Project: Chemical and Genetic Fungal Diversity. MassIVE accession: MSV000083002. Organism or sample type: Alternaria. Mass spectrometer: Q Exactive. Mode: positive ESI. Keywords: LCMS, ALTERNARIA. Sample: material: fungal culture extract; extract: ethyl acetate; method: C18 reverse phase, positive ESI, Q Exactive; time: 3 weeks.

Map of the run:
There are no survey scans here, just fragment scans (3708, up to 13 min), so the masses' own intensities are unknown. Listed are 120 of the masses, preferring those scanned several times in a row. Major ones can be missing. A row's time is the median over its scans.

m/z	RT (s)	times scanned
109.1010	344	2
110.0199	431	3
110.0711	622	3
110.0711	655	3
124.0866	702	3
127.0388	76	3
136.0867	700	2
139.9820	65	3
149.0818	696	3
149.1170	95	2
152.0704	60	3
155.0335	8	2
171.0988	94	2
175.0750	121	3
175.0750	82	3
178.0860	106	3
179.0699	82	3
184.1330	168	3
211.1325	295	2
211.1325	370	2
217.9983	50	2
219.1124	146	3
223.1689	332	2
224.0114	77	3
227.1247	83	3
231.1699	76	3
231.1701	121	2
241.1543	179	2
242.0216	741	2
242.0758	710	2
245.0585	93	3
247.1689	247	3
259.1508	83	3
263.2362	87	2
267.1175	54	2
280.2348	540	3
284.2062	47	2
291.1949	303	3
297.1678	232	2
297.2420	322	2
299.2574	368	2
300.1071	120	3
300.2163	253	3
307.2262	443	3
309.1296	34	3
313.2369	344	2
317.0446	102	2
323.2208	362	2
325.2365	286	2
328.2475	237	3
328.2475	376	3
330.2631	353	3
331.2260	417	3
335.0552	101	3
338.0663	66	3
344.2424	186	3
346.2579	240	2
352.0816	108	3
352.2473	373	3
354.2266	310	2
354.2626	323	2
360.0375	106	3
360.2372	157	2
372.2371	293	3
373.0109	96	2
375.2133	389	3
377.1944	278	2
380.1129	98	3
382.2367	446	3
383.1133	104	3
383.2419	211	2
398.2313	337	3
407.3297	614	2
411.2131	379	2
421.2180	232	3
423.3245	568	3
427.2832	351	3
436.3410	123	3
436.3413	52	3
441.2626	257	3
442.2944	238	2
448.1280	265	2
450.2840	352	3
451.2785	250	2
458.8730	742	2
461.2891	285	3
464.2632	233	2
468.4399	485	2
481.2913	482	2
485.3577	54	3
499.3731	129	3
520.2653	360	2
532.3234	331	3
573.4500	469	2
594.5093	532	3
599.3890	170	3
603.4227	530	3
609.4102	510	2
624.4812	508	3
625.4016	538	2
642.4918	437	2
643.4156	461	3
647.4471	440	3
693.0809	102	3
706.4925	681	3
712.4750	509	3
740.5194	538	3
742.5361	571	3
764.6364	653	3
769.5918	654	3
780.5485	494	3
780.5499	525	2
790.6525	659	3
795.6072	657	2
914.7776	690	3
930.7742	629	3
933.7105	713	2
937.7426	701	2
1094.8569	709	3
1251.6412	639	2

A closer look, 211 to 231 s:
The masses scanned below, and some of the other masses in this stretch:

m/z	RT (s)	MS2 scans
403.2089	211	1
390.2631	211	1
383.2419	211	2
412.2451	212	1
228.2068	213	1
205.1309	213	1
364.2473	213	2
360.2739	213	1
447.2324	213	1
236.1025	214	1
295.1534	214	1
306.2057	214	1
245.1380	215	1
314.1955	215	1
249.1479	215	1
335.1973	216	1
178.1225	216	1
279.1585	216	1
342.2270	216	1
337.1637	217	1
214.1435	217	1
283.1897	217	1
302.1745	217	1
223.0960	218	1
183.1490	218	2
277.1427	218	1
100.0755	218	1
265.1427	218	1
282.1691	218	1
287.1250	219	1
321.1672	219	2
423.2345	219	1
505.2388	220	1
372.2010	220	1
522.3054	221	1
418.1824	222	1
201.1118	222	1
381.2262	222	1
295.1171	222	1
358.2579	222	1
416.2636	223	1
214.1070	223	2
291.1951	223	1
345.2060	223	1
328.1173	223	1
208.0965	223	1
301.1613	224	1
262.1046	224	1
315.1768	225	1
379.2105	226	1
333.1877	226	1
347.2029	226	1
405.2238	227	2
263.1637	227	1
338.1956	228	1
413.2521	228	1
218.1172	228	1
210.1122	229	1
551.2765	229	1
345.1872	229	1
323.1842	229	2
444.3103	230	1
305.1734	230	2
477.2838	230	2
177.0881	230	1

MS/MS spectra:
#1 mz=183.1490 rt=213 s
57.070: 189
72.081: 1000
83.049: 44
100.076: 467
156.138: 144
Composition C10H19N2O+; not identified further. Estimated probability 1.00.
Peak formulas, by exact mass: 57.070 C4H9+ | 72.081 C4H10N+ | 83.049 C5H7O+ | 100.076 C5H10NO+ (C5H9N lost) | 156.138 C9H18NO+ (HCN lost)

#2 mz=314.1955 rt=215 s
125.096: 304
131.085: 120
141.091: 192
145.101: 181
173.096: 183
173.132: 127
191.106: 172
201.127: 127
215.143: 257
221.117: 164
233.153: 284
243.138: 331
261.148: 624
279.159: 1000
Ion C16H28NO5+, likely [M+NH4]+ of C16H24O5; structure open. Estimated probability 0.98.
Peak formulas, by exact mass: 125.096 C8H13O+ | 131.085 C10H11+ | 141.091 C8H13O2+ | 145.101 C11H13+ | 173.132 C13H17+ | 201.127 C14H17O+ | 215.143 C15H19O+ | 221.117 C13H17O3+ | 233.153 C15H21O2+ | 243.138 C16H19O2+ | 261.148 C16H21O3+ (2 H2O + NH3 lost) | 279.159 C16H23O4+ (H2O + NH3 lost)

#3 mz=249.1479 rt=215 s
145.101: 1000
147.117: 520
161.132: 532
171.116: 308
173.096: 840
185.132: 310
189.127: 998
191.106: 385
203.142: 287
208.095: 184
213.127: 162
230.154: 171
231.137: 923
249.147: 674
Composition C15H21O3+; not identified further. Estimated probability 1.00.
Peak formulas, by exact mass: 145.101 C11H13+ | 147.117 C11H15+ | 161.132 C12H17+ (C3H4O3 lost) | 171.116 C13H15+ (C2H6O3 lost) | 173.096 C12H13O+ (C3H8O2 lost) | 185.132 C14H17+ (CH2O2 + H2O lost) | 189.127 C13H17O+ (C2H4O2 lost) | 191.106 C12H15O2+ (C3H6O lost) | 203.142 C14H19O+ (CH2O2 lost) | 213.127 C15H17O+ (2 H2O lost) | 231.137 C15H19O2+ (H2O lost) | 249.147 C15H21O3+ precursor

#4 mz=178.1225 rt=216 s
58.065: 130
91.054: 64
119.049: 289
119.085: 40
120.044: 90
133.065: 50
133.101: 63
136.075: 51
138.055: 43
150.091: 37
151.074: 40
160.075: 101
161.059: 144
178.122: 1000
Composition C11H16NO+; not identified further. Estimated probability 0.96.
Peak formulas, by exact mass: 58.065 C3H8N+ | 91.054 C7H7+ (C4H9NO lost) | 119.049 C8H7O+ (C3H9N lost) | 119.085 C9H11+ (C2H5NO lost) | 120.044 C7H6NO+ (C4H10 lost) | 133.065 C9H9O+ (C2H7N lost) | 136.075 C8H10NO+ (C3H6 lost) | 150.091 C9H12NO+ (C2H4 lost) | 178.122 C11H16NO+ precursor
Possible structures for C11H16NO [M]+ (probability): (2-formylphenyl)methyl-trimethylazanium, C[N+](C)(C)Cc1ccccc1C=O (0.13) | trimethyl(phenacyl)azanium, C[N+](C)(C)CC(=O)c1ccccc1 (0.04) | (3-formylphenyl)methyl-trimethylazanium, C[N+](C)(C)Cc1cccc(C=O)c1 (0.03) | something else (0.80)

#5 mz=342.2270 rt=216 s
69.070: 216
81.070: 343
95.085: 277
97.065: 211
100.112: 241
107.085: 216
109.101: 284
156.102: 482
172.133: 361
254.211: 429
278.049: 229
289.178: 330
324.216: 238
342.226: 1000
Composition C18H32NO5+; not identified further. Estimated probability 0.98.
Peak formulas, by exact mass: 69.070 C5H9+ | 81.070 C6H9+ | 95.085 C7H11+ | 97.065 C6H9O+ | 107.085 C8H11+ | 109.101 C8H13+ | 156.102 C8H14NO2+ | 172.133 C9H18NO2+ | 254.211 C15H28NO2+ (C3H4O3 lost) | 289.178 C18H25O3+ (2 H2O + NH3 lost) | 324.216 C18H30NO4+ (H2O lost) | 342.226 C18H32NO5+ precursor

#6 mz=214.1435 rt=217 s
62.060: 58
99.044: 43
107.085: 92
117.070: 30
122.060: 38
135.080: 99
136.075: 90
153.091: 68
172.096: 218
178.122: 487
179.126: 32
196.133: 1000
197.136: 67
Ion C11H20NO3+, likely [M+H]+ of C11H19NO3; structure open. Estimated probability 0.89.
Peak formulas, by exact mass: 62.060 C2H8NO+ | 99.044 C5H7O2+ | 107.085 C8H11+ | 135.080 C9H11O+ | 136.075 C8H10NO+ | 153.091 C9H13O2+ (C2H7NO lost) | 172.096 C8H14NO3+ (C3H6 lost) | 178.122 C11H16NO+ (2 H2O lost) | 196.133 C11H18NO2+ (H2O lost)

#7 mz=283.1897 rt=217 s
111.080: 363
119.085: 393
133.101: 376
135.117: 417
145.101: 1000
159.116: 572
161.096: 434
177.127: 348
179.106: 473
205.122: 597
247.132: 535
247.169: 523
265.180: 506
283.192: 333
Ion C16H27O4+, likely [M+H]+ of C16H26O4; structure open. Estimated probability 0.84.
Peak formulas, by exact mass: 111.080 C7H11O+ | 119.085 C9H11+ | 135.117 C10H15+ | 145.101 C11H13+ | 177.127 C12H17O+ | 179.106 C11H15O2+ | 205.122 C13H17O2+ | 247.169 C16H23O2+ (2 H2O lost) | 265.180 C16H25O3+ (H2O lost) | 283.192 C16H27O4+ precursor

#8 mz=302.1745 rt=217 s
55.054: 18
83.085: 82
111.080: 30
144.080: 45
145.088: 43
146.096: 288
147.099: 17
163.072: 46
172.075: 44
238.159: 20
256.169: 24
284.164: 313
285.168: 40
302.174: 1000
Ion C18H24NO3+, likely [M+H]+ of C18H23NO3; structure open. Estimated probability 0.73.
Peak formulas, by exact mass: 55.054 C4H7+ | 83.085 C6H11+ | 111.080 C7H11O+ | 144.080 C10H10N+ | 145.088 C10H11N+• | 146.096 C10H12N+ | 172.075 C11H10NO+ | 238.159 C17H20N+ (CH2O2 + H2O lost) | 256.169 C17H22NO+ (CH2O2 lost) | 284.164 C18H22NO2+ (H2O lost) | 302.174 C18H24NO3+ precursor

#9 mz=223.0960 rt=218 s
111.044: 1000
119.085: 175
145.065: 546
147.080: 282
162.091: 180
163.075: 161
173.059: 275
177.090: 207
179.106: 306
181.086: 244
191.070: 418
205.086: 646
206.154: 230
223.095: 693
Ion C12H15O4+, likely [M+H]+ of C12H14O4; structure open. Estimated probability 0.92.
Peak formulas, by exact mass: 111.044 C6H7O2+ | 119.085 C9H11+ | 145.065 C10H9O+ (C2H6O3 lost) | 147.080 C10H11O+ (C2H4O3 lost) | 163.075 C10H11O2+ (C2H4O2 lost) | 173.059 C11H9O2+ | 177.090 C11H13O2+ (CH2O2 lost) | 179.106 C11H15O2+ (CO2 lost) | 181.086 C10H13O3+ (C2H2O lost) | 191.070 C11H11O3+ (CH4O lost) | 205.086 C12H13O3+ (H2O lost) | 223.095 C12H15O4+ precursor

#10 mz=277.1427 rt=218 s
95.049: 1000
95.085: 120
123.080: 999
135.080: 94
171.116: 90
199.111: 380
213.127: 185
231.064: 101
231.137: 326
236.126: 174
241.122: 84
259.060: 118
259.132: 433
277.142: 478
Composition C16H21O4+; not identified further. Estimated probability 0.99.
Peak formulas, by exact mass: 95.049 C6H7O+ | 95.085 C7H11+ | 123.080 C8H11O+ | 135.080 C9H11O+ | 171.116 C13H15+ | 199.111 C14H15O+ (C2H6O3 lost) | 213.127 C15H17O+ (CH2O2 + H2O lost) | 231.137 C15H19O2+ (CH2O2 lost) | 241.122 C16H17O2+ (2 H2O lost) | 259.132 C16H19O3+ (H2O lost) | 277.142 C16H21O4+ precursor

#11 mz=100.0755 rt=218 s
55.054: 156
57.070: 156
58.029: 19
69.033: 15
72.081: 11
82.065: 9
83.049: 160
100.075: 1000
Composition C5H10NO+; not identified further. Estimated probability 1.00.
Peak formulas, by exact mass: 55.054 C4H7+ (CH3NO lost) | 57.070 C4H9+ (HNCO lost) | 58.029 C2H4NO+ (C3H6 lost) | 69.033 C4H5O+ (CH5N lost) | 72.081 C4H10N+ (CO lost) | 82.065 C5H8N+ (H2O lost) | 83.049 C5H7O+ (NH3 lost) | 100.075 C5H10NO+ precursor

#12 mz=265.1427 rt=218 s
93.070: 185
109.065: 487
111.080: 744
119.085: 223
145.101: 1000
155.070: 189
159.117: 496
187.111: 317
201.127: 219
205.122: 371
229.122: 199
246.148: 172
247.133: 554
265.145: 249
Composition C15H21O4+; not identified further. Estimated probability 1.00.
Peak formulas, by exact mass: 93.070 C7H9+ | 109.065 C7H9O+ | 111.080 C7H11O+ | 119.085 C9H11+ | 145.101 C11H13+ | 155.070 C8H11O3+ | 159.117 C12H15+ | 187.111 C13H15O+ (C2H6O3 lost) | 201.127 C14H17O+ (CH2O2 + H2O lost) | 205.122 C13H17O2+ (C2H4O2 lost) | 229.122 C15H17O2+ (2 H2O lost) | 247.133 C15H19O3+ (H2O lost) | 265.145 C15H21O4+ precursor

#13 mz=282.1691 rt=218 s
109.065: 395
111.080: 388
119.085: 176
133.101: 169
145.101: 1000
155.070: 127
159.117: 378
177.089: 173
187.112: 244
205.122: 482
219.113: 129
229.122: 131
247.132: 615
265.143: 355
Composition C15H24NO4+; not identified further. Estimated probability 1.00.
Peak formulas, by exact mass: 109.065 C7H9O+ | 111.080 C7H11O+ | 119.085 C9H11+ | 145.101 C11H13+ | 155.070 C8H11O3+ | 159.117 C12H15+ | 187.112 C13H15O+ | 205.122 C13H17O2+ (C2H7NO2 lost) | 229.122 C15H17O2+ (2 H2O + NH3 lost) | 247.132 C15H19O3+ (H2O + NH3 lost) | 265.143 C15H21O4+ (NH3 lost)

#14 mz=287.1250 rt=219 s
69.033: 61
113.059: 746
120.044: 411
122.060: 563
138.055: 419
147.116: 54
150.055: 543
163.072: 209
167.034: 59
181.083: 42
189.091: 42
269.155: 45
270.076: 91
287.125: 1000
Composition C15H20NaO4+; not identified further. Another ion of the same compound would help confirm this.

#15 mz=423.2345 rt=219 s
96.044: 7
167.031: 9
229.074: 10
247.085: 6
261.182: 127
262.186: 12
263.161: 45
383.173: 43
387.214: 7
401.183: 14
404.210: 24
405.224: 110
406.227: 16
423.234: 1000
Ion C21H36NaO7+, likely [M+Na]+ of C21H36O7; structure open. Estimated probability 0.94.
Peak formulas, by exact mass: 167.031 C6H8NaO4+ | 261.182 C15H26NaO2+ | 263.161 C14H24NaO3+ | 405.224 C21H34NaO6+ (H2O lost) | 423.234 C21H36NaO7+ precursor

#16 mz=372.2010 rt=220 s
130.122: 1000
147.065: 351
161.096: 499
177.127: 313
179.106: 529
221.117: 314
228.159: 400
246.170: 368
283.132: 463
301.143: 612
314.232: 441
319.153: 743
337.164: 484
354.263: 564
Composition C18H30NO7+; not identified further. Estimated probability 0.98.
Peak formulas, by exact mass: 147.065 C6H11O4+ | 161.096 C11H13O+ | 177.127 C12H17O+ | 179.106 C11H15O2+ | 221.117 C13H17O3+ | 228.159 C12H22NO3+ | 246.170 C12H24NO4+ | 283.132 C18H19O3+ | 301.143 C18H21O4+ | 319.153 C18H23O5+ (2 H2O + NH3 lost) | 337.164 C18H25O6+ (H2O + NH3 lost)

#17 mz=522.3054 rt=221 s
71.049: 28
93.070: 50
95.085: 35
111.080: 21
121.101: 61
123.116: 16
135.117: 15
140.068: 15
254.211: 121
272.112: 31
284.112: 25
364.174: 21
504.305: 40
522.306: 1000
Tentative composition C28H44NO8+. Estimated probability 0.57.
Peak formulas, by exact mass: 71.049 C4H7O+ | 93.070 C7H9+ | 95.085 C7H11+ | 111.080 C7H11O+ | 123.116 C9H15+ | 135.117 C10H15+ | 254.211 C15H28NO2+ | 272.112 C12H18NO6+ | 284.112 C13H18NO6+ | 364.174 C19H26NO6+ | 522.306 C28H44NO8+ precursor

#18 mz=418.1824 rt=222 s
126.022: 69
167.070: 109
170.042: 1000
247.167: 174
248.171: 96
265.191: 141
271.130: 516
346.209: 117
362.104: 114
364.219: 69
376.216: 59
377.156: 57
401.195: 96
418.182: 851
Tentative composition C20H29NNaO7+. Estimated probability 0.84.
Peak formulas, by exact mass: 167.070 C9H11O3+ | 170.042 C5H9NNaO4+ | 247.167 C14H24NaO2+ | 271.130 C15H20NaO3+ | 377.156 C18H26NaO7+ (C2H3N lost) | 418.182 C20H29NNaO7+ precursor

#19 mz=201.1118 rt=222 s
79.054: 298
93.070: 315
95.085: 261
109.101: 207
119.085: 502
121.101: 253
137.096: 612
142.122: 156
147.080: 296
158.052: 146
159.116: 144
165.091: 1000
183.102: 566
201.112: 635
Composition C10H17O4+; not identified further. Estimated probability 1.00.
Peak formulas, by exact mass: 79.054 C6H7+ | 93.070 C7H9+ | 95.085 C7H11+ | 109.101 C8H13+ (C2H4O4 lost) | 119.085 C9H11+ | 137.096 C9H13O+ (CH2O2 + H2O lost) | 147.080 C10H11O+ (3 H2O lost) | 165.091 C10H13O2+ (2 H2O lost) | 183.102 C10H15O3+ (H2O lost) | 201.112 C10H17O4+ precursor

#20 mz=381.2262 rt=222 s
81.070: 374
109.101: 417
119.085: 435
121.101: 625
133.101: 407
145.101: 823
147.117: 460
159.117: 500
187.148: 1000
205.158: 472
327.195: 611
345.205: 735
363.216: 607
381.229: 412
Composition C21H33O6+; not identified further. Estimated probability 1.00.
Peak formulas, by exact mass: 81.070 C6H9+ | 109.101 C8H13+ | 119.085 C9H11+ | 145.101 C11H13+ | 147.117 C11H15+ | 159.117 C12H15+ | 187.148 C14H19+ | 205.158 C14H21O+ | 327.195 C21H27O3+ (3 H2O lost) | 345.205 C21H29O4+ (2 H2O lost) | 363.216 C21H31O5+ (H2O lost) | 381.229 C21H33O6+ precursor

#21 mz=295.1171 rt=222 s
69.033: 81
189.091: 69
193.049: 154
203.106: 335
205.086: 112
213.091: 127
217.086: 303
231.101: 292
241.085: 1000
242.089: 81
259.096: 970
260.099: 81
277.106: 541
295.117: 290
Composition C15H19O6+; not identified further. Estimated probability 1.00.
Peak formulas, by exact mass: 69.033 C4H5O+ | 189.091 C12H13O2+ | 193.049 C10H9O4+ | 203.106 C13H15O2+ (C2H4O4 lost) | 205.086 C12H13O3+ (C3H6O3 lost) | 213.091 C14H13O2+ | 217.086 C13H13O3+ (C2H6O3 lost) | 231.101 C14H15O3+ (CH2O2 + H2O lost) | 241.085 C15H13O3+ (3 H2O lost) | 259.096 C15H15O4+ (2 H2O lost) | 277.106 C15H17O5+ (H2O lost) | 295.117 C15H19O6+ precursor

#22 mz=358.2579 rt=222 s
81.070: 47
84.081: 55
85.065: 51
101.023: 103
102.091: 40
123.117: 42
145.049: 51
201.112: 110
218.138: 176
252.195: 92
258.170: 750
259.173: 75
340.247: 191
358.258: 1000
Ion C19H36NO5+, likely [M+H]+ of C19H35NO5; structure open. Estimated probability 0.95.
Peak formulas, by exact mass: 81.070 C6H9+ | 84.081 C5H10N+ | 85.065 C5H9O+ | 101.023 C4H5O3+ | 102.091 C5H12NO+ | 123.117 C9H15+ | 145.049 C6H9O4+ | 201.112 C10H17O4+ | 218.138 C10H20NO4+ | 252.195 C15H26NO2+ | 258.170 C13H24NO4+ | 340.247 C19H34NO4+ (H2O lost) | 358.258 C19H36NO5+ precursor
Possible structures for C19H35NO5 [M+H]+ (probability): CCCCOC(=O)CCC(=O)OCCN1C(C)(C)CC(O)CC1(C)C (in silico) (0.20) | CC(C)COC(=O)CCC(=O)OCCN1C(C)(C)CC(O)CC1(C)C (in silico) (0.03) | something else (0.77)

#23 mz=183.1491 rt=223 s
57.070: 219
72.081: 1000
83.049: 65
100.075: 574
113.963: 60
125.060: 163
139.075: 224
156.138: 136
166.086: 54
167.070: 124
Composition C10H19N2O+; not identified further. Estimated probability 1.00.
Peak formulas, by exact mass: 57.070 C4H9+ | 72.081 C4H10N+ | 83.049 C5H7O+ | 100.075 C5H10NO+ (C5H9N lost) | 156.138 C9H18NO+ (HCN lost)

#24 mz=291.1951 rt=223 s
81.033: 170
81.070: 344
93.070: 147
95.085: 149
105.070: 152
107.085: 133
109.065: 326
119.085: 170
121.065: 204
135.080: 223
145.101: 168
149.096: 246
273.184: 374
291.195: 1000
Composition C18H27O3+; not identified further. Estimated probability 1.00.
Peak formulas, by exact mass: 81.033 C5H5O+ | 81.070 C6H9+ | 93.070 C7H9+ | 95.085 C7H11+ | 105.070 C8H9+ | 107.085 C8H11+ | 109.065 C7H9O+ | 119.085 C9H11+ | 121.065 C8H9O+ | 135.080 C9H11O+ | 145.101 C11H13+ | 149.096 C10H13O+ | 273.184 C18H25O2+ (H2O lost) | 291.195 C18H27O3+ precursor

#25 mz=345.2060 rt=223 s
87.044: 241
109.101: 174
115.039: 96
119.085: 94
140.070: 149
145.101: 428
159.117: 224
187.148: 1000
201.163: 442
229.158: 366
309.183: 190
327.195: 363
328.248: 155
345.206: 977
Composition C21H29O4+; not identified further. Estimated probability 1.00.
Peak formulas, by exact mass: 87.044 C4H7O2+ | 109.101 C8H13+ | 115.039 C5H7O3+ | 119.085 C9H11+ | 145.101 C11H13+ | 159.117 C12H15+ | 187.148 C14H19+ | 201.163 C15H21+ | 229.158 C16H21O+ | 309.183 C21H25O2+ (2 H2O lost) | 327.195 C21H27O3+ (H2O lost) | 345.206 C21H29O4+ precursor

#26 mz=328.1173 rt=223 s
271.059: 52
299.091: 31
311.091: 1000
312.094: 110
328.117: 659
Composition C18H18NO5+; not identified further. Estimated probability 1.00.
Peak formulas, by exact mass: 271.059 C15H11O5+ (C3H7N lost) | 311.091 C18H15O5+ (NH3 lost) | 328.117 C18H18NO5+ precursor

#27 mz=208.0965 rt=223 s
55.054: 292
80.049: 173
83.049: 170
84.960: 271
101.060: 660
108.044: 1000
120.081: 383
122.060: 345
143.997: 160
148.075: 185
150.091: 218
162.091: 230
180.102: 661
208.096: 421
Composition C11H14NO3+; not identified further. Estimated probability 0.99.
Peak formulas, by exact mass: 55.054 C4H7+ | 80.049 C5H6N+ | 83.049 C5H7O+ | 101.060 C5H9O2+ | 108.044 C6H6NO+ | 120.081 C8H10N+ (C3H4O3 lost) | 122.060 C7H8NO+ (C4H6O2 lost) | 148.075 C9H10NO+ (C2H4O2 lost) | 150.091 C9H12NO+ (C2H2O2 lost) | 162.091 C10H12NO+ (CH2O2 lost) | 180.102 C10H14NO2+ (CO lost) | 208.096 C11H14NO3+ precursor
Possible structures (probability): 5-[2-formyl-5-(hydroxymethyl)pyrrol-1-yl]pentanoic acid, O=Cc1ccc(CO)n1CCCCC(=O)O as [M+H-H2O]+ (in silico) (0.06) | CC(C)C1C(=O)OCc2ccc(C=O)n21 as [M+H]+ (0.06) | CC(CC(=O)O)Cn1c(C=O)ccc1CO as [M+H-H2O]+ (in silico) (0.03) | something else (0.85)

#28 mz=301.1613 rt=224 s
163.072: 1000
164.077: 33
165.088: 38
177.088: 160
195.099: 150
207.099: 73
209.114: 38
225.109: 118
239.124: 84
Ion C11H21N6O4+, likely [M+H]+ of C11H20N6O4; structure open. Estimated probability 0.94.
Peak formulas, by exact mass: 163.072 C6H7N6+ | 195.099 C7H11N6O+ | 207.099 C8H11N6O+ | 225.109 C8H13N6O2+ (C3H8O2 lost) | 239.124 C9H15N6O2+ (C2H6O2 lost)
Possible structures (probability): COCNc1nc(N(CO)COC)nc(N(CO)COC)n1 as [M+H-H2O]+ (0.18) | COCNc1nc(NC(C)=O)nc(N(COC)COC)n1 as [M+H]+ (0.07) | COCN(CO)c1nc(NCO)nc(N(COC)COC)n1 as [M+H-H2O]+ (0.06) | COCNc1nc(N(C)COC)nc(N(C=O)COC)n1 as [M+H]+ (0.04) | something else (0.65)

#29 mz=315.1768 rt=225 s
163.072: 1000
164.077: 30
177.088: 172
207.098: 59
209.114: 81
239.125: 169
Composition C12H23N6O4+; not identified further. Another ion of the same compound would help confirm this. Estimated probability 0.92.
Peak formulas, by exact mass: 163.072 C6H7N6+ | 209.114 C8H13N6O+ | 239.125 C9H15N6O2+ (C3H8O2 lost)

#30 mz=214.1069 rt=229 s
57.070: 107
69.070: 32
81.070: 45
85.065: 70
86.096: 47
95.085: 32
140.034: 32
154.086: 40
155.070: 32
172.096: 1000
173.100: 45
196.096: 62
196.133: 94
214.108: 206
Composition C10H16NO4+; not identified further. Estimated probability 1.00.
Peak formulas, by exact mass: 57.070 C4H9+ | 81.070 C6H9+ | 85.065 C5H9O+ | 86.096 C5H12N+ | 172.096 C8H14NO3+ (C2H2O lost) | 196.096 C10H14NO3+ (H2O lost) | 214.108 C10H16NO4+ precursor

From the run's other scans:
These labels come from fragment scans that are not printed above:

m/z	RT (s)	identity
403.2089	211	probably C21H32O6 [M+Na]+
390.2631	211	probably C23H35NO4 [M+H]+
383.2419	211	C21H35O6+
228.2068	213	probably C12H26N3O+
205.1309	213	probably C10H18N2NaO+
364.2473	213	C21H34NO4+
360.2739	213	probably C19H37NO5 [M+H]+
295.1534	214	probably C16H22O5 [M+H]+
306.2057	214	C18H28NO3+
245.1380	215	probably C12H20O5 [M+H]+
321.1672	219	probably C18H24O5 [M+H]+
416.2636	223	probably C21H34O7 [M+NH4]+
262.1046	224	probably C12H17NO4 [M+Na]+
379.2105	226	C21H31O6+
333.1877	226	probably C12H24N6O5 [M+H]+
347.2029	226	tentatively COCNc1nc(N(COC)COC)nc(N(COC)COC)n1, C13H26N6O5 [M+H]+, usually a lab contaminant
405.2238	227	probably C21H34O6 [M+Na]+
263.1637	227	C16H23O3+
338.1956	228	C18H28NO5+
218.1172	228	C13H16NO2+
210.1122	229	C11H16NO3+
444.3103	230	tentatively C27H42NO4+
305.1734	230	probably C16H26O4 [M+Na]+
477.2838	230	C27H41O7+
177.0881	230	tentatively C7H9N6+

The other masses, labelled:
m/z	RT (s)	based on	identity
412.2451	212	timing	probably [M+Na]+ of the molecule that gives 390.2631 (C23H35NO4)
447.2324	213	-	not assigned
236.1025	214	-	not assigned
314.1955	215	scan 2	probably C16H24O5 [M+NH4]+
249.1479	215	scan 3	C15H21O3+
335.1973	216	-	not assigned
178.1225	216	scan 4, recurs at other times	C11H16NO+ (perhaps background, or a peak's tail)
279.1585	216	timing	probably [M+H-H2O]+ of the molecule that gives 314.1955 (C16H24O5)
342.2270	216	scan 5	C18H32NO5+
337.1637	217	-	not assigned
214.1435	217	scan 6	probably C11H19NO3 [M+H]+
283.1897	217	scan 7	probably C16H26O4 [M+H]+
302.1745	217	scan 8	probably C18H23NO3 [M+H]+
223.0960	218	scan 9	probably C12H14O4 [M+H]+
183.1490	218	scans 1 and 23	C10H19N2O+
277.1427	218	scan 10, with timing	probably [M+H-H2O]+ of the molecule that gives 295.1534 (C16H22O5)
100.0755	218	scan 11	C5H10NO+
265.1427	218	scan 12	C15H21O4+
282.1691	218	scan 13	C15H24NO4+
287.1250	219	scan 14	probably C15H20NaO4+
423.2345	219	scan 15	probably C21H36O7 [M+Na]+
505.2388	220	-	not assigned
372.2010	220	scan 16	C18H30NO7+
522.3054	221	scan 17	tentatively C28H44NO8+
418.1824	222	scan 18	tentatively C20H29NNaO7+
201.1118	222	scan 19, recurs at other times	C10H17O4+ (perhaps background, or a peak's tail)
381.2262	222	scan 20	C21H33O6+
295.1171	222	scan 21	C15H19O6+
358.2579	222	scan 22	probably C19H35NO5 [M+H]+
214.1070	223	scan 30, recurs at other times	C10H16NO4+ (perhaps background, or a peak's tail)
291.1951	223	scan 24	C18H27O3+
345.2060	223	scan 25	C21H29O4+
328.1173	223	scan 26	C18H18NO5+
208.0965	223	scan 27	C11H14NO3+
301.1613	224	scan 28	probably C11H20N6O4 [M+H]+
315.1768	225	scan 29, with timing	probably [M+H-H2O]+ of the molecule that gives 333.1877 (C12H24N6O5)
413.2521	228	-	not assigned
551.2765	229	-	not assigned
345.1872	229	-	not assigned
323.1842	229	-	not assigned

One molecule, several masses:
- At 211 s, 2 masses probably come from one molecule, C23H35NO4: 390.2631 [M+H]+ and 412.2451 [M+Na]+.
- At 214 s, 2 masses probably come from one molecule, C16H22O5: 295.1534 [M+H]+ and 277.1427 [M+H-H2O]+.
- At 215 s, 2 masses probably come from one molecule, C16H24O5: 314.1955 [M+NH4]+ and 279.1585 [M+H-H2O]+.
- At 226 s, 2 masses probably come from one molecule, C12H24N6O5: 333.1877 [M+H]+ and 315.1768 [M+H-H2O]+.